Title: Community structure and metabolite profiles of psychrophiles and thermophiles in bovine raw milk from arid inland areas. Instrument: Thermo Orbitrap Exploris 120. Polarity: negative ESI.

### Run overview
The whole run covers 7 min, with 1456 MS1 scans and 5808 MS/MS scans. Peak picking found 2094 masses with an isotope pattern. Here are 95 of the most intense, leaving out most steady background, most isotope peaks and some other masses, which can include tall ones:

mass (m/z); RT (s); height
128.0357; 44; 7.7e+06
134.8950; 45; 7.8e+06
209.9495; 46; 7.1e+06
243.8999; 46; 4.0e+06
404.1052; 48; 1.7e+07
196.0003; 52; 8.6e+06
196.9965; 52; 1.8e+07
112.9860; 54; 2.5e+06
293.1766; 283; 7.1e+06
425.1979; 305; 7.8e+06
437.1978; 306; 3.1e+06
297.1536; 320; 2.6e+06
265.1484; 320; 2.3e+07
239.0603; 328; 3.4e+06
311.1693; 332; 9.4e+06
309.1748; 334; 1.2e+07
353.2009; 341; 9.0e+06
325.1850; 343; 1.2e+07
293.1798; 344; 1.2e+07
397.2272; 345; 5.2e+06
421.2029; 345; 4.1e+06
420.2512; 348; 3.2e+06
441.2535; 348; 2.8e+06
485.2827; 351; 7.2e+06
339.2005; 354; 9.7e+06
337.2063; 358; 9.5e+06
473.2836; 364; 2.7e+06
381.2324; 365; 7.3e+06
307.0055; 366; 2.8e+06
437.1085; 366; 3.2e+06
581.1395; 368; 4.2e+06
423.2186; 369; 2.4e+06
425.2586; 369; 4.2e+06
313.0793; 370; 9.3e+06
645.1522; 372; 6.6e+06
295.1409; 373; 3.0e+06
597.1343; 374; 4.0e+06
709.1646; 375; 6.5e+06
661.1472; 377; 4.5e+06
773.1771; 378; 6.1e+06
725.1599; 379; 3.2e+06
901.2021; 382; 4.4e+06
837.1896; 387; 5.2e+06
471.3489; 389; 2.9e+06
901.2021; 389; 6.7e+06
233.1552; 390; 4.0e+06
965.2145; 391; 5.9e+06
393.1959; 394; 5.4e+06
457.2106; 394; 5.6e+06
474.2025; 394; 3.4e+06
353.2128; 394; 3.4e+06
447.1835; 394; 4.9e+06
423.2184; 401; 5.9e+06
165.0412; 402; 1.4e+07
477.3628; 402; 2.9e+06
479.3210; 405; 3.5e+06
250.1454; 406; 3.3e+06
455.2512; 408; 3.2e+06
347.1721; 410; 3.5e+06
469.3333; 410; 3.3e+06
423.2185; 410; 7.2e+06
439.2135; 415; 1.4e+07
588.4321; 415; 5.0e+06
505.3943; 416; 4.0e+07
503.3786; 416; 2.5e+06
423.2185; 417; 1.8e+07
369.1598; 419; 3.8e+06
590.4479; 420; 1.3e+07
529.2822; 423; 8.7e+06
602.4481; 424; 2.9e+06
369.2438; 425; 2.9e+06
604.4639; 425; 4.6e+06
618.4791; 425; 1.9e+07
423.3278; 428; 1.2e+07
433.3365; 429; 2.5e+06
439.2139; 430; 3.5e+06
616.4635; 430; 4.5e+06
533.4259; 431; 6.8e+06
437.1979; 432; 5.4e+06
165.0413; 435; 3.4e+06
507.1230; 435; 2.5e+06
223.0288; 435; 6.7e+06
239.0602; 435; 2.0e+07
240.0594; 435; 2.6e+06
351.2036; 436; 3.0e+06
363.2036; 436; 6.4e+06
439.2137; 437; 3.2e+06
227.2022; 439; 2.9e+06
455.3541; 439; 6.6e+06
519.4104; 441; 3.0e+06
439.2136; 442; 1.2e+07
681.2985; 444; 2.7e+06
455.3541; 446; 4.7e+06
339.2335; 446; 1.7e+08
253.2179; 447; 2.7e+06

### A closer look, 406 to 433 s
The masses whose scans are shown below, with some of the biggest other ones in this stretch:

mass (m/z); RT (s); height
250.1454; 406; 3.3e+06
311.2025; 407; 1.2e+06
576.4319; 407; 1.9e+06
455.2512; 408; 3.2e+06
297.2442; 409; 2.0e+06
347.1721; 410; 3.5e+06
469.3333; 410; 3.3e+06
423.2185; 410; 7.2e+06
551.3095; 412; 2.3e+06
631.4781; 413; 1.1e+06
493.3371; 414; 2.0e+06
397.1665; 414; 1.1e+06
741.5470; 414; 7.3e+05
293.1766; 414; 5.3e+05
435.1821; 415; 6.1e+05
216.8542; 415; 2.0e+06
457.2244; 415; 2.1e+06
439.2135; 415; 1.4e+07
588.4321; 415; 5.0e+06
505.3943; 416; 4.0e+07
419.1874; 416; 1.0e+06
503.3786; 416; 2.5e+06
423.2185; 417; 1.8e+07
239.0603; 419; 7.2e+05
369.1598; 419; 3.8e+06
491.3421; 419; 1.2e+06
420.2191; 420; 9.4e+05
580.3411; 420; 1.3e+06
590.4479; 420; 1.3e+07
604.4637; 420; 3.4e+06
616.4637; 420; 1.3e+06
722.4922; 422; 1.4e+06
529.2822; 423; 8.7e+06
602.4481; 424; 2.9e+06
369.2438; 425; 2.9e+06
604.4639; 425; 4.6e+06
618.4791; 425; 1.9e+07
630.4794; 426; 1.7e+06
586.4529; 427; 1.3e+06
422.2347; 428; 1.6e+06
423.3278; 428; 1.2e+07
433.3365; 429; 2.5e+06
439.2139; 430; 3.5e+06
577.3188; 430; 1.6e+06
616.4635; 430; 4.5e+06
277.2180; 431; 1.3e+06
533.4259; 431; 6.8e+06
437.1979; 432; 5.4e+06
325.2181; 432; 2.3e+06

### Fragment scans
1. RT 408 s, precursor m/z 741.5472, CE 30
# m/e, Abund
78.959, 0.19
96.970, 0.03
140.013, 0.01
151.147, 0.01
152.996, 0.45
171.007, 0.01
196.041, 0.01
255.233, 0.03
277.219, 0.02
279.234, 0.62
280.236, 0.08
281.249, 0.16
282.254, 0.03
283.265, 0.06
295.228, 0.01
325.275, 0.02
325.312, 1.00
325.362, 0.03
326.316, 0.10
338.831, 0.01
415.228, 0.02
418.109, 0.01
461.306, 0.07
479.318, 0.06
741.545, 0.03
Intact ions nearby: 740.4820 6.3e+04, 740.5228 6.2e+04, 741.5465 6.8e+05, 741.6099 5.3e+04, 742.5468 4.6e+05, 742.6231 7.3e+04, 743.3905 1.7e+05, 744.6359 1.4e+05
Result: phosphatidic acid; PA 18:2_21:0; C42H79O8P; [M-H]-.
Peaks:
78.959 = O3P-
152.996 = C3H6O5P-
279.234 = C18H31O2-
281.249 = C18H33O2-
283.265 = C18H35O2-
325.312 = C21H41O2-
461.306 = C24H46O6P-
479.318 = C24H48O7P-
741.545 = C42H78O8P- precursor

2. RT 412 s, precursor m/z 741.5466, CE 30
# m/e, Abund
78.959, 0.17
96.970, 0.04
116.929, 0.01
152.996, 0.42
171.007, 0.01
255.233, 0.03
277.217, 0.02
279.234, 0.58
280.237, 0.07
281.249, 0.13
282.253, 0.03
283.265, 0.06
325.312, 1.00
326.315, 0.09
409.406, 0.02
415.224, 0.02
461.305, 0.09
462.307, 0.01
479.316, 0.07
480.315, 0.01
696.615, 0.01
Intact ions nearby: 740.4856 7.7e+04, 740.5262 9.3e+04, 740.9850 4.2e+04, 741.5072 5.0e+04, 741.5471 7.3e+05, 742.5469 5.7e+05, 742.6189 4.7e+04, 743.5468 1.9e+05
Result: [M-H]- of PA 18:2_21:0, C42H79O8P (rule-based lipid annotation).
Peaks:
78.959 = O3P-
152.996 = C3H6O5P-
279.234 = C18H31O2-
281.249 = C18H33O2-
283.265 = C18H35O2-
325.312 = C21H41O2-
461.305 = C24H46O6P-
479.316 = C24H48O7P-

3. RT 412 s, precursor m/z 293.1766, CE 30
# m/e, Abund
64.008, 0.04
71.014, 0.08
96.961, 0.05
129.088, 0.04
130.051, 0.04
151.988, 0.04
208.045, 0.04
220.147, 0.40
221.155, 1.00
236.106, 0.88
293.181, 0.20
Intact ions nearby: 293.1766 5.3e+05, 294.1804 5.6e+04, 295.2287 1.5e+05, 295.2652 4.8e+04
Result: Composition C17H25O4-; not identified further.
Peaks:
71.014 = C3H3O2-
220.147 = C14H20O2-•
221.155 = C14H21O2-
236.106 = C13H16O4-•

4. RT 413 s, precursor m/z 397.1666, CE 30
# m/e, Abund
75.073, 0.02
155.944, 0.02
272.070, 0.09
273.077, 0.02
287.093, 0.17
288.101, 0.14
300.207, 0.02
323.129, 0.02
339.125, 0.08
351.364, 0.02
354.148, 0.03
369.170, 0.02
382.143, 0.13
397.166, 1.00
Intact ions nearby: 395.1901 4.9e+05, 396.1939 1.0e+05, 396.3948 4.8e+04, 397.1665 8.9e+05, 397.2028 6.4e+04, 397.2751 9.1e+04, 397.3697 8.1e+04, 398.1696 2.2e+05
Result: Tentative composition C23H25O6-.
Peaks:
272.070 = C15H12O5-•
273.077 = C15H13O5-
287.093 = C16H15O5-
288.101 = C16H16O5-•
323.129 = C20H19O4-
339.125 = C20H19O5-
354.148 = C21H22O5-•
382.143 = C22H22O6-•
397.166 = C23H25O6- precursor

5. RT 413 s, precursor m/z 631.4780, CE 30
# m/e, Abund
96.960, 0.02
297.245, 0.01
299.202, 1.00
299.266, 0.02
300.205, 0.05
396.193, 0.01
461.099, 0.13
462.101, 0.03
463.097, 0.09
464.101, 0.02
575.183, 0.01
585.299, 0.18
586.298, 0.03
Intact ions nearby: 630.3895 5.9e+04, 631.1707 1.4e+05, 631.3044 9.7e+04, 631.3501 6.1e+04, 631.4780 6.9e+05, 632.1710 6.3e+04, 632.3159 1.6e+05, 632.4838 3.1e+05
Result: Candidate ion formulas, none certain: C39H67O4S-, score 0.28; C35H67O9-, score 0.16.

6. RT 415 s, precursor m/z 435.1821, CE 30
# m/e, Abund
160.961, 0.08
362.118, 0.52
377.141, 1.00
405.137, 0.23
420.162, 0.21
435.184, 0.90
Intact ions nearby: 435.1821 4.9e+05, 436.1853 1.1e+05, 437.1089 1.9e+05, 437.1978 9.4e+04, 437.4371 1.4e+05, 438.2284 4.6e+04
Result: C26H27O6-; most likely C26H28O6 as [M-H]-. No structure assigned.
Peaks:
362.118 = C22H18O5-•
377.141 = C23H21O5-
405.137 = C24H21O6-
435.184 = C26H27O6- precursor

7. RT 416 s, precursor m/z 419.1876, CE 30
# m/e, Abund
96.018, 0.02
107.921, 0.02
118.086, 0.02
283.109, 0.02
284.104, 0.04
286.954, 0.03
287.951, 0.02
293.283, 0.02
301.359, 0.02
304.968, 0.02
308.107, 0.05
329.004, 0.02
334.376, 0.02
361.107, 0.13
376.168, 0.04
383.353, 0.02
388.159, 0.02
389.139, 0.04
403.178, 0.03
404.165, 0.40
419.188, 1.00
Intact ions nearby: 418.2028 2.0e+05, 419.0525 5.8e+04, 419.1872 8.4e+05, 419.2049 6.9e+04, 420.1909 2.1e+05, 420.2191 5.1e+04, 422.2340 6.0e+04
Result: C26H27O5-; most likely C26H28O5 as [M-H]-. No structure assigned.
Structure candidates for C26H28O5 [M-H]-, most likely first:
Glycyrrhizol, COc1c(CC=C(C)C)c(O)cc2c1-c1oc3cc(O)c(CC=C(C)C)cc3c1CO2 (38%)
Prenylterphenyllin I, COc1cc(-c2c(OC)cc(-c3ccccc3)c(OC)c2O)cc(CC=C(C)C)c1O (12%)
other (50%)
Peaks:
308.107 = C19H16O4-•
376.168 = C24H24O4-•
389.139 = C24H21O5-
404.165 = C25H24O5-•
419.188 = C26H27O5- precursor

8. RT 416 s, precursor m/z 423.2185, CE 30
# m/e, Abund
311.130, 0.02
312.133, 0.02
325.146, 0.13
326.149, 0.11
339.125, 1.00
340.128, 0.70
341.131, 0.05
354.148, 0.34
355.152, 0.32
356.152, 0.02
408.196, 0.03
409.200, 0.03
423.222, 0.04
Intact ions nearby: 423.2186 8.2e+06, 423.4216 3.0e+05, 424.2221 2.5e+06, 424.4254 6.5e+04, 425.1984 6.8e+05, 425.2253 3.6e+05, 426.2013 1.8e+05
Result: C26H31O5-; most likely C26H32O5 as [M-H]-. No structure assigned. This scan alone may not settle the call.
Peaks:
325.146 = C20H21O4-
339.125 = C20H19O5-
354.148 = C21H22O5-•
423.222 = C26H31O5- precursor

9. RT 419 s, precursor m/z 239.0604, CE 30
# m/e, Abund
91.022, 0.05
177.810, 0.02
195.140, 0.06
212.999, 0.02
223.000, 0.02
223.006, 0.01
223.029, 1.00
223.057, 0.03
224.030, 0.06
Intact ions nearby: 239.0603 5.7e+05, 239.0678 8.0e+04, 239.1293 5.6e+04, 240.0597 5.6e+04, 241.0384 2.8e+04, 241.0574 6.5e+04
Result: Candidate ion formulas, none certain: C8H15O6S-, score 0.43.

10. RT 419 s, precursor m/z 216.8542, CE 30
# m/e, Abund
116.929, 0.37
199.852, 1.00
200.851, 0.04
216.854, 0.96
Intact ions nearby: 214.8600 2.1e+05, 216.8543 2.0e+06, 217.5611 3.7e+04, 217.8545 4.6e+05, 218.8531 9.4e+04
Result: Likely inorganic or metal-containing ion.

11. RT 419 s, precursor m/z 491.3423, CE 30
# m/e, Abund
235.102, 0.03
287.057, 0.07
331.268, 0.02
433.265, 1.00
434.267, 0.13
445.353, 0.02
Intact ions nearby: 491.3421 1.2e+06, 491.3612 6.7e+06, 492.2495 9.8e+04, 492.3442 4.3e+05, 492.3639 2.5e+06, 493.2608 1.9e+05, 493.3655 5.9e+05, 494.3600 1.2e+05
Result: Candidate ion formulas, none certain: C26H51O6S-, score 0.26. The spectrum may be mixed.

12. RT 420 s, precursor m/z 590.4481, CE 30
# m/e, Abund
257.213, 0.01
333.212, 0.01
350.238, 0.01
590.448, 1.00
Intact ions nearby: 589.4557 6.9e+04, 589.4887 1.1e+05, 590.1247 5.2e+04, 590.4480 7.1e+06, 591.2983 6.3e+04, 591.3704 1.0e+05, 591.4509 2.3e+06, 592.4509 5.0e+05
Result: C32H64NO6S-; most likely C32H65NO6S as [M-H]-. No structure assigned. Class: Fatty Acyls.
Structure candidates for C32H65NO6S [M-H]-, most likely first:
CC(C)CCCCCCCCCCCC(O)C(CS(=O)(=O)O)NC(=O)C(O)CCCCCCCCCCC(C)C (44%)
CCCCCCCCCCCCCCC(O)C(CS(=O)(=O)O)NC(=O)C(O)CCCCCCCCCCCCC (23%)
other (33%)
Peaks:
257.213 = C15H29O3-
333.212 = C17H33O4S-
350.238 = C17H36NO4S-
590.448 = C32H64NO6S- precursor

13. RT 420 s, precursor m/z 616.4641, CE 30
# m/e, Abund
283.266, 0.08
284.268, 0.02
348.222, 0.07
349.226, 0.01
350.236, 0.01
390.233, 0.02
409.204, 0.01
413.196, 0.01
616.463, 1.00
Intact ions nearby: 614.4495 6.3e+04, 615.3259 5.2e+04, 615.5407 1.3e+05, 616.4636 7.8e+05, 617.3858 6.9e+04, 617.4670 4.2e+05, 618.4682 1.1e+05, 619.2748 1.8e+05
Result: C34H66NO6S-; most likely C34H67NO6S as [M-H]-. No structure assigned. Class: Fatty Acyls.
Structure candidates for C34H67NO6S [M-H]-, most likely first:
Flavocristamide A, CC(C)CCCCCCCCCC=CC(O)C(CS(=O)(=O)O)NC(=O)CC(O)CCCCCCCCCCCC(C)C (49%)
CCCCCCCCCCCCC=CC(O)C(CS(=O)(=O)O)NC(=O)C(O)CCCCCCCCCCCCCCC (8%)
other (43%)
Peaks:
283.266 = C18H35O2-
348.222 = C17H34NO4S-
350.236 = C17H36NO4S-
390.233 = C19H36NO5S-
616.463 = C34H66NO6S- precursor

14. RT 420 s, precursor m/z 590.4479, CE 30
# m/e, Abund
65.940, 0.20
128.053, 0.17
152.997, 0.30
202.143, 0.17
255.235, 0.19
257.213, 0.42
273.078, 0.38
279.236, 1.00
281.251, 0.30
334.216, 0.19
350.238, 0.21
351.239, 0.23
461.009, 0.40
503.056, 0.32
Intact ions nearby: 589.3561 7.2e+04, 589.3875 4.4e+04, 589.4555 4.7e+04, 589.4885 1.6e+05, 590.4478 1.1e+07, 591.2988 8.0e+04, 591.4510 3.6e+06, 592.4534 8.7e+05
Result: Composition C32H64NO6S-; not identified further. This scan alone may not settle the call. Some main peaks are unassigned, so the spectrum may be mixed.

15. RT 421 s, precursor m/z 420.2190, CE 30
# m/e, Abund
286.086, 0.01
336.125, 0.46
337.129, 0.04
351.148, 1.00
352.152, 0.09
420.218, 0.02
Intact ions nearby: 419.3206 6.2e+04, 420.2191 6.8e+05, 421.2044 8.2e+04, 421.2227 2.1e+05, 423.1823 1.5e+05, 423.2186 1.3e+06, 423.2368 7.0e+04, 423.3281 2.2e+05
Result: C26H30NO4-; most likely C26H31NO4 as [M-H]-. No structure assigned.
Structure candidates for C26H31NO4 [M-H]-, most likely first:
versicalin A, COc1cccc2c1C(C1=C(O)C=C(C)C(CC=C(C)C)(CC=C(C)C)C1=O)NC2=O (28%)
CC(C)=CCOc1cc(OC=C(C)C)cc(O)c1C(=O)C=Cc1ccc(N(C)C)cc1 (5%)
other (67%)
Peaks:
336.125 = C20H18NO4-
351.148 = C21H21NO4-•
420.218 = C26H30NO4- precursor

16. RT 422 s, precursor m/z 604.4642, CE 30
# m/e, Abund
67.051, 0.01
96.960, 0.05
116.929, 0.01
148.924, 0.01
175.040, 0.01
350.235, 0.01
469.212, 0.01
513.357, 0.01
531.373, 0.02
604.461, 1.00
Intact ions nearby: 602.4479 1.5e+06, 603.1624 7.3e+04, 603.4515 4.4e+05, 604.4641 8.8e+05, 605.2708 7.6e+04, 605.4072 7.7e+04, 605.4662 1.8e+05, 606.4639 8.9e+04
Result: C33H66NO6S-; most likely C33H67NO6S as [M-H]-. No structure assigned. Class: Fatty Acyls. This scan alone may not settle the call.
Peaks:
96.960 = HO4S-
175.040 = C10H7O3-
531.373 = C29H55O6S-
604.461 = C33H66NO6S- precursor

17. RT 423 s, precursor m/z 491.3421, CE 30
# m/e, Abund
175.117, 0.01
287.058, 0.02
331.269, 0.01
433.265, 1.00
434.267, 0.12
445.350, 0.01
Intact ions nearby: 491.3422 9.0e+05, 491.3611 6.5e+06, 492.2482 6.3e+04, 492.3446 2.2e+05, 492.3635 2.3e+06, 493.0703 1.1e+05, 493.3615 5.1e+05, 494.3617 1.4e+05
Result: Candidate ion formulas, none certain: C26H51O6S-, score 0.27. The spectrum may be mixed.

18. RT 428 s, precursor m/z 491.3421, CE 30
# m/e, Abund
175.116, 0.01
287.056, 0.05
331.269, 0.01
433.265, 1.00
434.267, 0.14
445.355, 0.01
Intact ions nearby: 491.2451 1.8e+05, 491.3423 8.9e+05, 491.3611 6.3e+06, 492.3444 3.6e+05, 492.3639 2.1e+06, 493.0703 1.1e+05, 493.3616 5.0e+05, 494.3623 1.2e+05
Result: Candidate ion formulas, none certain: C26H51O6S-, score 0.20. The spectrum may be mixed.

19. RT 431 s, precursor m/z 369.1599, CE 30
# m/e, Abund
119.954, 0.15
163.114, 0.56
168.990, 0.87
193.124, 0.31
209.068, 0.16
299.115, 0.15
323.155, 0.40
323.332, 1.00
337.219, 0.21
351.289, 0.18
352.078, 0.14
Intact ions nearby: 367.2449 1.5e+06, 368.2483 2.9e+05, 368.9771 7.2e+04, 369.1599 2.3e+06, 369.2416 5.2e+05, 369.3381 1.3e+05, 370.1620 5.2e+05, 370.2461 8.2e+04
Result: Mass differences fit CH2O2 to 323.155.

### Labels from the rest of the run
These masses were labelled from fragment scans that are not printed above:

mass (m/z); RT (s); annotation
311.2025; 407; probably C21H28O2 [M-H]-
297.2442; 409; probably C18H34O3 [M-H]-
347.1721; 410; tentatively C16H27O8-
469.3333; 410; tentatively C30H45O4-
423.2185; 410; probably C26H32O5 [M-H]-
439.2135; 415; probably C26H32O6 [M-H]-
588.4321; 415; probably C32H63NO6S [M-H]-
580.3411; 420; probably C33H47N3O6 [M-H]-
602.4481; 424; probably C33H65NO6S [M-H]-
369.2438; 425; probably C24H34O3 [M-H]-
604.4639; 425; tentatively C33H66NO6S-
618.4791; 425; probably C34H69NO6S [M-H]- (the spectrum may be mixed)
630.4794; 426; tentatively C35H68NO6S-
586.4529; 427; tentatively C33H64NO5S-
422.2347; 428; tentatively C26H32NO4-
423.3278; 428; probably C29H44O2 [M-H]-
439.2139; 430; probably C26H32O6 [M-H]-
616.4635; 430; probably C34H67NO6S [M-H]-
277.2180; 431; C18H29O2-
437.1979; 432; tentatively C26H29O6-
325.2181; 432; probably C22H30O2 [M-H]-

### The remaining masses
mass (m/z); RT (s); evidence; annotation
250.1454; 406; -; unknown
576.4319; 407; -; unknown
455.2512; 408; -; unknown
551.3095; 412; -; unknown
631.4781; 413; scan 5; unknown
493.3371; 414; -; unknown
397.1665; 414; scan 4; tentatively C23H25O6-
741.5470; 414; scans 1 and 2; PA 18:2_21:0, C42H79O8P [M-H]-
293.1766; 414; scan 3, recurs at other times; C17H25O4- (perhaps background, or a peak's tail)
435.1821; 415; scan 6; probably C26H28O6 [M-H]-
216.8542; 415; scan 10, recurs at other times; probably an inorganic or metal-containing ion (perhaps background, or a peak's tail)
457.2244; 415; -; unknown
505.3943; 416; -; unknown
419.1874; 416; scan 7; probably C26H28O5 [M-H]-
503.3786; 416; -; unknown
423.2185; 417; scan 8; probably C26H32O5 [M-H]-
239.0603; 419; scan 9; unknown
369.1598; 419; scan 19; unknown
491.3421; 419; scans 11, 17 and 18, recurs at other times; unknown (perhaps background, or a peak's tail)
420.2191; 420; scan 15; probably C26H31NO4 [M-H]-
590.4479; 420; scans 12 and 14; probably C32H65NO6S [M-H]-
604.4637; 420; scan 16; probably C33H67NO6S [M-H]-
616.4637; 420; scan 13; probably C34H67NO6S [M-H]-
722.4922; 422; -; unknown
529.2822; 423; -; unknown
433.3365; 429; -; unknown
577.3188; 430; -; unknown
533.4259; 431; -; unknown